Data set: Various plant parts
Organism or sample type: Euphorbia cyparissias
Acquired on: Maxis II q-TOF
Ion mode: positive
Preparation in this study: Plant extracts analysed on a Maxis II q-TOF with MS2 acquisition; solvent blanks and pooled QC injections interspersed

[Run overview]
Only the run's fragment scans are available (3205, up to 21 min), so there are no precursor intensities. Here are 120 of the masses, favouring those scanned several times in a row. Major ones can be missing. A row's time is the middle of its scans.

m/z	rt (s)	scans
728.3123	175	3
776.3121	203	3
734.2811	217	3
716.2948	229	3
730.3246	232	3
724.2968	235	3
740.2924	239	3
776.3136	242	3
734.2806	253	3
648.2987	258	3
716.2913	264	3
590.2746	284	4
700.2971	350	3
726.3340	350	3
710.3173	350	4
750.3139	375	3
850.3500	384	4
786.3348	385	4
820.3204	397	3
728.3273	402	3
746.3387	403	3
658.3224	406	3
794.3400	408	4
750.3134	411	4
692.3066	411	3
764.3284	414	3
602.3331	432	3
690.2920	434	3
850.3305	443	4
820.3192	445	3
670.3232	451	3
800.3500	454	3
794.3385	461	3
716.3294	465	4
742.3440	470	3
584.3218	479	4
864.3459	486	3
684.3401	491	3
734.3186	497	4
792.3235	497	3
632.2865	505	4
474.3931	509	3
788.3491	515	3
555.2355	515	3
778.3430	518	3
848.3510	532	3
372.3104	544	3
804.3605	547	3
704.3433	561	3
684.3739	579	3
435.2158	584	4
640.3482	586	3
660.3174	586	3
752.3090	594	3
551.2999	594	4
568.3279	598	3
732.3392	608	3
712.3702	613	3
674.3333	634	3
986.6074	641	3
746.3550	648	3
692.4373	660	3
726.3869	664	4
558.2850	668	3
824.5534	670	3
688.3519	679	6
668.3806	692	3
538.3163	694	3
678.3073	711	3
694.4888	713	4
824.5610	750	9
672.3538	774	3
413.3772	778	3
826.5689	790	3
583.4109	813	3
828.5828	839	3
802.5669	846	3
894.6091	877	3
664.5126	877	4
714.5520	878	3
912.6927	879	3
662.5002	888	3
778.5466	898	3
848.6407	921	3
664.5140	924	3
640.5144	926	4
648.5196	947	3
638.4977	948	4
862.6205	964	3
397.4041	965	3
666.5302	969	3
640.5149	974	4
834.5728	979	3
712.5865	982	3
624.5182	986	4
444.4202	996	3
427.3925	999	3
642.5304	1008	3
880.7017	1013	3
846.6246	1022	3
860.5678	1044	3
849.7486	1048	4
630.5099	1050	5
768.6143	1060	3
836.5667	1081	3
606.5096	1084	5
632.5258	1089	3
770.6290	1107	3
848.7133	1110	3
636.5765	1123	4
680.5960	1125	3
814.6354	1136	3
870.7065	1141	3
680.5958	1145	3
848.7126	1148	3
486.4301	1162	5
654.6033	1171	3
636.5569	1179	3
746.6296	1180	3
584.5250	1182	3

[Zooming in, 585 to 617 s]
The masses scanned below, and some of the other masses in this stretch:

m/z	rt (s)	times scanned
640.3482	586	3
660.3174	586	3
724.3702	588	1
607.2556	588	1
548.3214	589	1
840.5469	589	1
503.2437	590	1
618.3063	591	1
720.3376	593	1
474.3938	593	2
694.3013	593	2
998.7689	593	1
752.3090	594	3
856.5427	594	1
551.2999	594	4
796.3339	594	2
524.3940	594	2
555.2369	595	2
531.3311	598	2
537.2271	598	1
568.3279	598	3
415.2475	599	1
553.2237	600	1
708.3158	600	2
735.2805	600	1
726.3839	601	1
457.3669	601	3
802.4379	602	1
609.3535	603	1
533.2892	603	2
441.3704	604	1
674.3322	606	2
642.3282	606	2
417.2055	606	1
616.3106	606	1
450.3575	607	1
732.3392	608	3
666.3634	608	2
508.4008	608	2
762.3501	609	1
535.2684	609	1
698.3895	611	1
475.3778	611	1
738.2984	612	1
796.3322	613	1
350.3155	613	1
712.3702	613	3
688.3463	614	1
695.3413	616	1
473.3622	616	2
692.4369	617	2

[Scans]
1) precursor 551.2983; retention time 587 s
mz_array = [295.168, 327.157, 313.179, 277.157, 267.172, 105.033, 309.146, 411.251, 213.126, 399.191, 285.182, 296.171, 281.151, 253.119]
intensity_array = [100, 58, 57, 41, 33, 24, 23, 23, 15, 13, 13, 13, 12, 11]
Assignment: C33H43O7+; most likely C33H42O7 as [M+H]+. No structure assigned. (p = 0.94). Class: Prenol lipids.
Peak assignments:
- 411.251 = C26H35O4+ (loss of C7H8O3)
- 327.157 = C20H23O4+
- 313.179 = C20H25O3+
- 309.146 = C20H21O3+
- 295.168 = C20H23O2+
- 281.151 = C19H21O2+
- 277.157 = C20H21O+
- 213.126 = C15H17O+
- 105.033 = C7H5O+

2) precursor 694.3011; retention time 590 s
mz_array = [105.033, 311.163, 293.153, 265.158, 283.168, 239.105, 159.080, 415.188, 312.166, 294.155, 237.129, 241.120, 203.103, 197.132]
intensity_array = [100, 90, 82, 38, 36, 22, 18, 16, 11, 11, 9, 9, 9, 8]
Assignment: C41H44NO9+; most likely C41H40O9 as [M+NH4]+. No structure assigned. (p = 0.98). Class: Prenol lipids.
Peak assignments:
- 415.188 = C27H27O4+
- 311.163 = C20H23O3+
- 293.153 = C20H21O2+
- 283.168 = C19H23O2+
- 265.158 = C19H21O+
- 239.105 = C16H15O2+
- 237.129 = C17H17O+
- 197.132 = C15H17+
- 159.080 = C11H11O+
- 105.033 = C7H5O+
Chance of each structure for C41H40O9 [M+NH4]+:
- CC1=CC2C(O)(CC(COC(=O)c3ccccc3)=CC3C4C(C)(C)C4(OC(=O)c4ccccc4)C(OC(=O)c4ccccc4)C(C)C32O)C1=O (21%)
- CC1=CC2C(=O)C3(C=C(C)C(OC(=O)c4ccccc4)C3(O)C1O)C(C)CC1(OC(=O)c3ccccc3)C2C1(C)COC(=O)c1ccccc1 (5%)
- none of these (74%)

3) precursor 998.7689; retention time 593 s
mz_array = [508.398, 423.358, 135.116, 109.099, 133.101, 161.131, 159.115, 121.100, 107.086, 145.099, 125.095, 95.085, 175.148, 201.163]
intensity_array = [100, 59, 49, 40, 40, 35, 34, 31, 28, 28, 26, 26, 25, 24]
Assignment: By mass alone: 135.116 C10H15+, 133.101 C10H13+, 107.086 C8H11+. No confident formula. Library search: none.

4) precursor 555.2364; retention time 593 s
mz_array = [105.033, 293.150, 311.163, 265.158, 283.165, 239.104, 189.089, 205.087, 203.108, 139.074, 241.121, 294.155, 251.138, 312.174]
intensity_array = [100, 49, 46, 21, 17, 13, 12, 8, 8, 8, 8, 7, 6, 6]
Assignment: Composition C34H35O7+; not identified further. (p = 0.91).
Peak assignments:
- 311.163 = C20H23O3+
- 265.158 = C19H21O+
- 241.121 = C16H17O2+
- 205.087 = C12H13O3+
- 203.108 = C13H15O2+
- 105.033 = C7H5O+

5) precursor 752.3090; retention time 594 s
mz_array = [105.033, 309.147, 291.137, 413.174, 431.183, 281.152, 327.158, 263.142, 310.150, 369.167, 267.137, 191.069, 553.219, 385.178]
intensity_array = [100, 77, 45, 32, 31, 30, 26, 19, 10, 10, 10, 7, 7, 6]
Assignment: Formula candidates: C43H46NO11+ 0.08. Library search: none.

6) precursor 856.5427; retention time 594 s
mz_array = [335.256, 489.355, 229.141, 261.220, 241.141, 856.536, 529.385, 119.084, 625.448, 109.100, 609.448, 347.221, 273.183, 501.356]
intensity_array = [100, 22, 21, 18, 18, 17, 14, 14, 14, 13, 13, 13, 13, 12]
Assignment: No confident formula. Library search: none.

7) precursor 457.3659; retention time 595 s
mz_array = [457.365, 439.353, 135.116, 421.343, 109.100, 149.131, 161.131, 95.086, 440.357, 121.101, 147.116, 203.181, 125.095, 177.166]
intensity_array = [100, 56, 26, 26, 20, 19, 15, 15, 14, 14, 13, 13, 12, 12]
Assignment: C30H49O3+; most likely C30H48O3 as [M+H]+. No structure assigned.

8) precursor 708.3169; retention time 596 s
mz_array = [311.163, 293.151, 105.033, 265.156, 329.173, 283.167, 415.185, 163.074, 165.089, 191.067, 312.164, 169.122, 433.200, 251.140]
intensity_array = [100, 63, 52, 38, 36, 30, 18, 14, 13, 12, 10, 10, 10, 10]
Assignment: C42H46NO9+; most likely C42H42O9 as [M+NH4]+. No structure assigned. (p = 0.75). Class: Prenol lipids.
Peak assignments:
- 433.200 = C27H29O5+
- 415.185 = C19H29NO9+•
- 329.173 = C20H25O4+
- 311.163 = C20H23O3+
- 293.151 = C20H21O2+
- 283.167 = C19H23O2+
- 169.122 = C10H17O2+
- 163.074 = C10H11O2+
- 105.033 = C7H5O+

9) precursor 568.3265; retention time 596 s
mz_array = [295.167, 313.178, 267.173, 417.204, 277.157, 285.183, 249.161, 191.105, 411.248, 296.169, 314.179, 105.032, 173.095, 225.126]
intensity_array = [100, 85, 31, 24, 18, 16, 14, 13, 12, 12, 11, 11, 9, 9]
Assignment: Elutes with scan 1, and the two masses fit one molecule, C33H42O7, as [M+H]+ there and [M+NH4]+ here. So this ion is probably C33H46NO7+.
Peak assignments:
- 313.178 = C20H25O3+
- 295.167 = C20H23O2+
- 285.183 = C19H25O2+
- 277.157 = C20H21O+
- 267.173 = C19H23O+
- 225.126 = C16H17O+
- 173.095 = C12H13O+
- 105.032 = C7H5O+

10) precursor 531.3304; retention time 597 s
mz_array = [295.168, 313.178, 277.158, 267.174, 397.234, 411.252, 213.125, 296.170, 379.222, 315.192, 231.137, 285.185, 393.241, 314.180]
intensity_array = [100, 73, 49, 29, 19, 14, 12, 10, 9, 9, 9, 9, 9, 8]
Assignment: Composition C31H47O7+; not identified further. (p = 0.97). Class: Prenol lipids.
Peak assignments:
- 411.252 = C26H35O4+ (loss of C5H12O3)
- 313.178 = C20H25O3+
- 295.168 = C20H23O2+
- 285.185 = C19H25O2+
- 277.158 = C20H21O+
- 267.174 = C19H23O+
- 231.137 = C15H19O2+

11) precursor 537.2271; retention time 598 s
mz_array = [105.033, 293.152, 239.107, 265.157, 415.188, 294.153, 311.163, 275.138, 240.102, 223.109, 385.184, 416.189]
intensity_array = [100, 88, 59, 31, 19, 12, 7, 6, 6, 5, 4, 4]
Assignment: Best ion formula, uncertain: C34H33O6+. (p = 0.58).
Peak assignments:
- 415.188 = C27H27O4+ (loss of C7H6O2)
- 311.163 = C20H23O3+
- 293.152 = C20H21O2+
- 265.157 = C19H21O+
- 239.107 = C16H15O2+
- 105.033 = C7H5O+

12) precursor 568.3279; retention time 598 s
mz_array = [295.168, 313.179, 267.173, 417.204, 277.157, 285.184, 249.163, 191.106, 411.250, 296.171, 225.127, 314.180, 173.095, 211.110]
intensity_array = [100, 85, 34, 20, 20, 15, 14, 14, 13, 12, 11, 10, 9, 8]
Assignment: Comes out with scan 1, and together they fit one molecule, C33H42O7, as [M+H]+ there and [M+NH4]+ here. So this ion is probably C33H46NO7+.
Peak assignments:
- 411.250 = C26H35O4+ (loss of C7H11NO3)
- 313.179 = C20H25O3+
- 295.168 = C20H23O2+
- 285.184 = C19H25O2+
- 277.157 = C20H21O+
- 267.173 = C19H23O+
- 249.163 = C19H21+
- 225.127 = C16H17O+
- 191.106 = C12H15O2+

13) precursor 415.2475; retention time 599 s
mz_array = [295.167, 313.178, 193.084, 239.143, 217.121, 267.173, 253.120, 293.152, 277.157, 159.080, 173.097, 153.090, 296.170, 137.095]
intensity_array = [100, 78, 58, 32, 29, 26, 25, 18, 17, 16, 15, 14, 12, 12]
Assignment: Composition C25H35O5+; not identified further. (p = 0.98). Class: Prenol lipids.
Peak assignments:
- 313.178 = C20H25O3+ (loss of C5H10O2)
- 295.167 = C20H23O2+ (loss of C5H12O3)
- 267.173 = C19H23O+ (loss of C6H12O4)
- 239.143 = C17H19O+ (loss of C8H16O4)
- 217.121 = C14H17O2+ (loss of C11H18O3)
- 173.097 = C12H13O+
- 159.080 = C11H11O+
- 137.095 = C9H13O+

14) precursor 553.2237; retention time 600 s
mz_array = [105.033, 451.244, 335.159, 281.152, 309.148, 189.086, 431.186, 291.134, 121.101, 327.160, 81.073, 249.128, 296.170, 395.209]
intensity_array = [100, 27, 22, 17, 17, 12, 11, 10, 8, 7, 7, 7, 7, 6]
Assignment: By mass alone: 121.101 C9H13+. Formula candidates: C22H37N2O14+ 0.10. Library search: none.

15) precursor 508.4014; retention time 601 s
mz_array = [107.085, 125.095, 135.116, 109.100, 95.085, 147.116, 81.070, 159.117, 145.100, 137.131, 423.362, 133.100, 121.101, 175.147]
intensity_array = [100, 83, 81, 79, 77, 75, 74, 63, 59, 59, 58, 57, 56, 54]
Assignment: C30H54NO5+; most likely C30H50O5 as [M+NH4]+. No structure assigned. (p = 0.81).
Peak assignments:
- 175.147 = C13H19+
- 159.117 = C12H15+
- 147.116 = C11H15+
- 137.131 = C10H17+
- 135.116 = C10H15+
- 125.095 = C8H13O+
- 121.101 = C9H13+
- 109.100 = C8H13+
- 107.085 = C8H11+
- 95.085 = C7H11+
- 81.070 = C6H9+

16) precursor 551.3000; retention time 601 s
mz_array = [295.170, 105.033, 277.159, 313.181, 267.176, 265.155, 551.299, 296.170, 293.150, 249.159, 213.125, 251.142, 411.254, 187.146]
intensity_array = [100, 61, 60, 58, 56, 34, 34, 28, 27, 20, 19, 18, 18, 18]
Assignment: Best ion formula, uncertain: C33H43O7+. (p = 0.90).
Peak assignments:
- 551.299 = C33H43O7+ (precursor)
- 411.254 = C26H35O4+ (loss of C7H8O3)
- 313.181 = C20H25O3+
- 295.170 = C20H23O2+
- 277.159 = C20H21O+
- 267.176 = C19H23O+
- 251.142 = C18H19O+
- 105.033 = C7H5O+

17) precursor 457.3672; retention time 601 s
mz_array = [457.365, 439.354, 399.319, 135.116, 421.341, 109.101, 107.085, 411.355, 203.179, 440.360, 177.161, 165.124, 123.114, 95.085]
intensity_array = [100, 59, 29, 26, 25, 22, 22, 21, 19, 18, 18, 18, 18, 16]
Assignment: Composition C30H49O3+; not identified further. (p = 1.00).
Peak assignments:
- 457.365 = C30H49O3+ (precursor)
- 439.354 = C30H47O2+ (loss of H2O)
- 203.179 = C15H23+
- 135.116 = C10H15+
- 109.101 = C8H13+
- 107.085 = C8H11+
- 95.085 = C7H11+

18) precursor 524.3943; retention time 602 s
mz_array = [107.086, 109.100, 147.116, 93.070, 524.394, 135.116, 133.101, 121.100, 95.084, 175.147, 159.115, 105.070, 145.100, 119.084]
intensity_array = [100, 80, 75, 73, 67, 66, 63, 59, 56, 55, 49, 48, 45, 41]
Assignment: Level 3: related to the [M+NH4]+ ion of a known compound, CCC1C(O)C2C(CC(O)C3(C)C(C(C)CC(C)C(=O)O)CCC23)C2(C)CCC(O)CC12, with +C3H4O (+56.0262 Da). Likely C30H50O6, observed as [M+NH4]+. The scaffold is a hypothesis.
Peak assignments:
- 524.394 = C30H54NO6+ (precursor)
- 175.147 = C13H19+
- 147.116 = C11H15+
- 135.116 = C10H15+
- 133.101 = C10H13+
- 121.100 = C9H13+
- 109.100 = C8H13+
- 107.086 = C8H11+
- 105.070 = C8H9+
- 95.084 = C7H11+
- 93.070 = C7H9+

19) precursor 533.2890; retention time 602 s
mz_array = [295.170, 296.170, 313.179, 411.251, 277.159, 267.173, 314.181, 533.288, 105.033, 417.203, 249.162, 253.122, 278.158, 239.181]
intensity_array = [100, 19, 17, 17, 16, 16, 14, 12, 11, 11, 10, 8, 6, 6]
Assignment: Composition C33H41O6+; not identified further. (p = 0.98). Class: Prenol lipids.
Peak assignments:
- 533.288 = C33H41O6+ (precursor)
- 417.203 = C27H29O4+ (loss of C6H12O2)
- 411.251 = C26H35O4+ (loss of C7H6O2)
- 313.179 = C20H25O3+
- 295.170 = C20H23O2+
- 277.159 = C20H21O+
- 267.173 = C19H23O+
- 253.122 = C17H17O2+
- 249.162 = C19H21+
- 239.181 = C18H23+
- 105.033 = C7H5O+

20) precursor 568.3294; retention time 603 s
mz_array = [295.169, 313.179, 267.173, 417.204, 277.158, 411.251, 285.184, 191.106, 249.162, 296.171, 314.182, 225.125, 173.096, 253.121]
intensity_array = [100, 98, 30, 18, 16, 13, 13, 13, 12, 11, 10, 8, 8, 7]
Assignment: This mass peaks at the same time as that of scan 1, and together they fit one molecule, C33H42O7, as [M+H]+ there and [M+NH4]+ here. The ion is then C33H46NO7+.
Peak assignments:
- 411.251 = C26H35O4+ (loss of C7H11NO3)
- 313.179 = C20H25O3+
- 295.169 = C20H23O2+
- 285.184 = C19H25O2+
- 277.158 = C20H21O+
- 267.173 = C19H23O+
- 253.121 = C17H17O2+
- 249.162 = C19H21+
- 191.106 = C12H15O2+
- 173.096 = C12H13O+

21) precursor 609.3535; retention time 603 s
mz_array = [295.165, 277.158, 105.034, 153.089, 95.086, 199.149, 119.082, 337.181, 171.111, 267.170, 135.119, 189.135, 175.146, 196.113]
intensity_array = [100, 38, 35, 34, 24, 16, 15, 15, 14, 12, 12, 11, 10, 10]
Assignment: Composition C35H49N2O7+; not identified further. Another ion of the same compound would help confirm this. (p = 0.96).
Peak assignments:
- 337.181 = C22H25O3+
- 295.165 = C15H23N2O4+
- 277.158 = C20H21O+
- 267.170 = C14H23N2O3+
- 199.149 = C15H19+
- 196.113 = C14H14N+
- 119.082 = C4H11N2O2+
- 105.034 = C7H5O+
- 95.086 = C7H11+

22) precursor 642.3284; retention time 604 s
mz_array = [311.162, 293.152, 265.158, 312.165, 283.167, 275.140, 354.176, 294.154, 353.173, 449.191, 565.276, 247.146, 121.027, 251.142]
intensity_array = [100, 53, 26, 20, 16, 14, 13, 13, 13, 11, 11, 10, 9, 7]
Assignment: C35H48NO10+; most likely C35H44O10 as [M+NH4]+. No structure assigned. (p = 0.97). Class: Prenol lipids.
Peak assignments:
- 565.276 = C33H41O8+ (loss of C2H7NO2)
- 354.176 = C14H28NO9+
- 353.173 = C22H25O4+
- 311.162 = C20H23O3+
- 293.152 = C20H21O2+
- 283.167 = C19H23O2+
- 265.158 = C19H21O+
- 251.142 = C18H19O+

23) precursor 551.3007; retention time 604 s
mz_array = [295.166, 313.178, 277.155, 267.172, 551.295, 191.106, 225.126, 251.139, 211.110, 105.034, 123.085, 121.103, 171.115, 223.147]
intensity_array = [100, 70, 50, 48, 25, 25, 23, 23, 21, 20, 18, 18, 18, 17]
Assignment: Best ion formula, uncertain: C33H43O7+.

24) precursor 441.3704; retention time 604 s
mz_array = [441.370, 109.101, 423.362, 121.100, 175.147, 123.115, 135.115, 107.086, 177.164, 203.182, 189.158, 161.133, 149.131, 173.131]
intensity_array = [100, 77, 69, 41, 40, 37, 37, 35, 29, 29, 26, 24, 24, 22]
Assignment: Composition C30H49O2+; not identified further.

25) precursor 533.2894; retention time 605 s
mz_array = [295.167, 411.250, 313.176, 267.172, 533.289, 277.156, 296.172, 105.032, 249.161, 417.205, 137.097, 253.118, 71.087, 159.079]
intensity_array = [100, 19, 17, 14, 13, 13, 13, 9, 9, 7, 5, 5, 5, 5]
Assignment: Best ion formula, uncertain: C33H41O6+. Another ion of the same compound would help confirm this. (p = 0.78).
Peak assignments:
- 533.289 = C33H41O6+ (precursor)
- 417.205 = C27H29O4+ (loss of C6H12O2)
- 411.250 = C26H35O4+ (loss of C7H6O2)
- 295.167 = C20H23O2+
- 159.079 = C11H11O+
- 105.032 = C7H5O+
- 71.087 = C5H11+

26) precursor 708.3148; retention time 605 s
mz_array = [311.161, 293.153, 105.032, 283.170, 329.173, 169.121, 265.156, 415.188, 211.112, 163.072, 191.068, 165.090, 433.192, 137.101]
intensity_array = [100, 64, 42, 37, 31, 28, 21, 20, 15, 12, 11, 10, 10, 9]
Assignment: C42H46NO9+; most likely C42H42O9 as [M+NH4]+. No structure assigned. (p = 0.75). Class: Prenol lipids.
Peak assignments:
- 433.192 = C26H27NO5+•
- 415.188 = C27H27O4+
- 329.173 = C20H25O4+
- 293.153 = C20H21O2+
- 283.170 = C19H23O2+
- 211.112 = C15H15O+
- 165.090 = C10H13O2+
- 105.032 = C7H5O+

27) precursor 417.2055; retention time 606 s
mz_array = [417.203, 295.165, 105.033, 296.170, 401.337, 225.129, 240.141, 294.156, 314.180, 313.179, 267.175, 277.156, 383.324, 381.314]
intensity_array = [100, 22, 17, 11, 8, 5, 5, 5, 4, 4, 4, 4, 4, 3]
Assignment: Best ion formula, uncertain: C25H30NaO4+. Another ion of the same compound would help confirm this. (p = 0.57).
Peak assignments:
- 417.203 = C25H30NaO4+ (precursor)
- 295.165 = C18H24NaO2+ (loss of C7H6O2)
- 277.156 = C18H22NaO+ (loss of C7H8O3)
- 267.175 = C19H23O+ (loss of C6H7NaO3)
- 225.129 = C16H17O+ (loss of C9H13NaO3)
- 105.033 = C7H5O+

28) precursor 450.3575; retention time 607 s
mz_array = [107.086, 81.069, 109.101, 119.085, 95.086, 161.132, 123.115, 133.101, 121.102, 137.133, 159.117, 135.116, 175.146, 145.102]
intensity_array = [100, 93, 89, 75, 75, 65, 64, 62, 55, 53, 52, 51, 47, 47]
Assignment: C27H48NO4+; most likely C27H44O4 as [M+NH4]+. No structure assigned. (p = 0.85).
Peak assignments:
- 161.132 = C12H17+
- 159.117 = C12H15+
- 145.102 = C11H13+
- 137.133 = C10H17+
- 135.116 = C10H15+
- 133.101 = C10H13+
- 121.102 = C9H13+
- 119.085 = C9H11+
- 109.101 = C8H13+
- 107.086 = C8H11+
- 95.086 = C7H11+
- 81.069 = C6H9+
Chance of each structure for C27H44O4 [M+NH4]+:
- Calcitetrol, C=C1C(=CC=C2CCCC3(C)C2CCC3C(C)CCC(O)C(C)(C)O)CC(O)CC1O (12%)
- none of these (88%)

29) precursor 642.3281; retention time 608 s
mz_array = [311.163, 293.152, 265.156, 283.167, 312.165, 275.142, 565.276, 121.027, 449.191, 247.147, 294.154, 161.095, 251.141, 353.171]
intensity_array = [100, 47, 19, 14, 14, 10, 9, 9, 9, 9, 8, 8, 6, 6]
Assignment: C35H48NO10+; most likely C35H44O10 as [M+NH4]+. No structure assigned. (p = 0.97). Class: Prenol lipids.
Peak assignments:
- 565.276 = C33H41O8+ (loss of C2H7NO2)
- 311.163 = C20H23O3+
- 293.152 = C20H21O2+
- 275.142 = C20H19O+
- 247.147 = C19H19+

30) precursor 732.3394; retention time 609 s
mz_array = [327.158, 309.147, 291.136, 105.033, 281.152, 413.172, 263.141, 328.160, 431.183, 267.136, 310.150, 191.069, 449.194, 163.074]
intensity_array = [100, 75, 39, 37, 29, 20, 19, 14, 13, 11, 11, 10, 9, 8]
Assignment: Formula candidates: C41H50NO11+ 0.10. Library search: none.

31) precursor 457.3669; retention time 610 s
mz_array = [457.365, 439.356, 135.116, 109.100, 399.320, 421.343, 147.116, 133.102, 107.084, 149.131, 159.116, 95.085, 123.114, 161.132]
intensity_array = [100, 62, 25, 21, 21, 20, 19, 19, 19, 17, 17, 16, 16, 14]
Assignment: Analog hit: 2a-Acetoxy-3,22-stictandione | CC(=O)OC1CC2(C)C(CCC3(C)C2CCC2C4(C)CCC(C)(C)C(=O)C4CCC23C)C(C)(C)C1=O | [M+H]+ | delta -42.0106 | -C2H2O. So [M+H]+ of C30H48O3. The scaffold is a hypothesis.
Peak assignments:
- 457.365 = C30H49O3+ (precursor)
- 439.356 = C30H47O2+ (loss of H2O)
- 161.132 = C12H17+
- 147.116 = C11H15+
- 135.116 = C10H15+
- 133.102 = C10H13+
- 109.100 = C8H13+
- 95.085 = C7H11+

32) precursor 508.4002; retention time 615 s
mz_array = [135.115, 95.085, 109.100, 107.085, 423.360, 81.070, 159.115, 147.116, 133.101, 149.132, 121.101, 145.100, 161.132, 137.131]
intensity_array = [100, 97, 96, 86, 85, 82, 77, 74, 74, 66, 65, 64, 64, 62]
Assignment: C30H54NO5+; most likely C30H50O5 as [M+NH4]+. No structure assigned. (p = 0.81).
Peak assignments:
- 161.132 = C12H17+
- 149.132 = C11H17+
- 147.116 = C11H15+
- 137.131 = C10H17+
- 133.101 = C10H13+
- 121.101 = C9H13+
- 109.100 = C8H13+
- 107.085 = C8H11+
- 95.085 = C7H11+
- 81.070 = C6H9+

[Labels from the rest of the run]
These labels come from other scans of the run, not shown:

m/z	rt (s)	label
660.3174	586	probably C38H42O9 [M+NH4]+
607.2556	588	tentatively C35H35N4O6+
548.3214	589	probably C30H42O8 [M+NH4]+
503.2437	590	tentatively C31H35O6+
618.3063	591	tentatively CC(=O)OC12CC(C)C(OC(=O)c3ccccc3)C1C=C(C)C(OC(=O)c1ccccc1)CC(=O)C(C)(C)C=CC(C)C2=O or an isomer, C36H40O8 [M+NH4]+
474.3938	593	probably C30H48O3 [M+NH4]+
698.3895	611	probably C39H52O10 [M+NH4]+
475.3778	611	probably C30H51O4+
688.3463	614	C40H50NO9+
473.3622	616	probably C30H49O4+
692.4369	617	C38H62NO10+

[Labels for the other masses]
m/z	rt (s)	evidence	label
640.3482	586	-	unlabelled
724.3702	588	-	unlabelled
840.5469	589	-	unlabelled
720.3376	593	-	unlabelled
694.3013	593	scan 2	probably C41H40O9 [M+NH4]+
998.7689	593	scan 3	unlabelled
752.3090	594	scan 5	unlabelled
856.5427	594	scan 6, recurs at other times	unlabelled (perhaps background, or a peak's tail)
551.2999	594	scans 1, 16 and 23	probably C33H42O7 [M+H]+
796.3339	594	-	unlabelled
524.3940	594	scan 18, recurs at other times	probably C30H50O6 [M+NH4]+ (perhaps background, or a peak's tail)
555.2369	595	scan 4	C34H35O7+
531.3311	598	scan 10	C31H47O7+
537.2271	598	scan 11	tentatively C34H33O6+
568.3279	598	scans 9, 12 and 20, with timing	probably [M+NH4]+ of the molecule that gives 551.2999 (C33H42O7)
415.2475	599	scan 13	C25H35O5+
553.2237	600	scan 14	unlabelled
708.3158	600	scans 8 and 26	probably C42H42O9 [M+NH4]+
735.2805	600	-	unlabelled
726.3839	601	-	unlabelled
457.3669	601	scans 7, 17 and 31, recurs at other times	probably C30H48O3 [M+H]+ (perhaps background, or a peak's tail)
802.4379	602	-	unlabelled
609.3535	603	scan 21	probably C35H49N2O7+
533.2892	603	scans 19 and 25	C33H41O6+
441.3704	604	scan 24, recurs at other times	probably C30H49O2+ (perhaps background, or a peak's tail)
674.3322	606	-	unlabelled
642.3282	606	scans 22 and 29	probably C35H44O10 [M+NH4]+
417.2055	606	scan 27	tentatively C25H30NaO4+
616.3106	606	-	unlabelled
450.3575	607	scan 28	probably C27H44O4 [M+NH4]+
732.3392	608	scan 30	unlabelled
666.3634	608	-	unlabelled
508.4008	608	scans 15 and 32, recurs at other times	probably C30H50O5 [M+NH4]+ (perhaps background, or a peak's tail)
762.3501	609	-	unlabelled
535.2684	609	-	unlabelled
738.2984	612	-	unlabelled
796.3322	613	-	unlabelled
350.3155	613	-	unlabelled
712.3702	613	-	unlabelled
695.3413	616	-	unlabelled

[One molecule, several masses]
- At 594 s, 2 masses probably come from one molecule, C33H42O7: 551.2999 [M+H]+ and 568.3279 [M+NH4]+.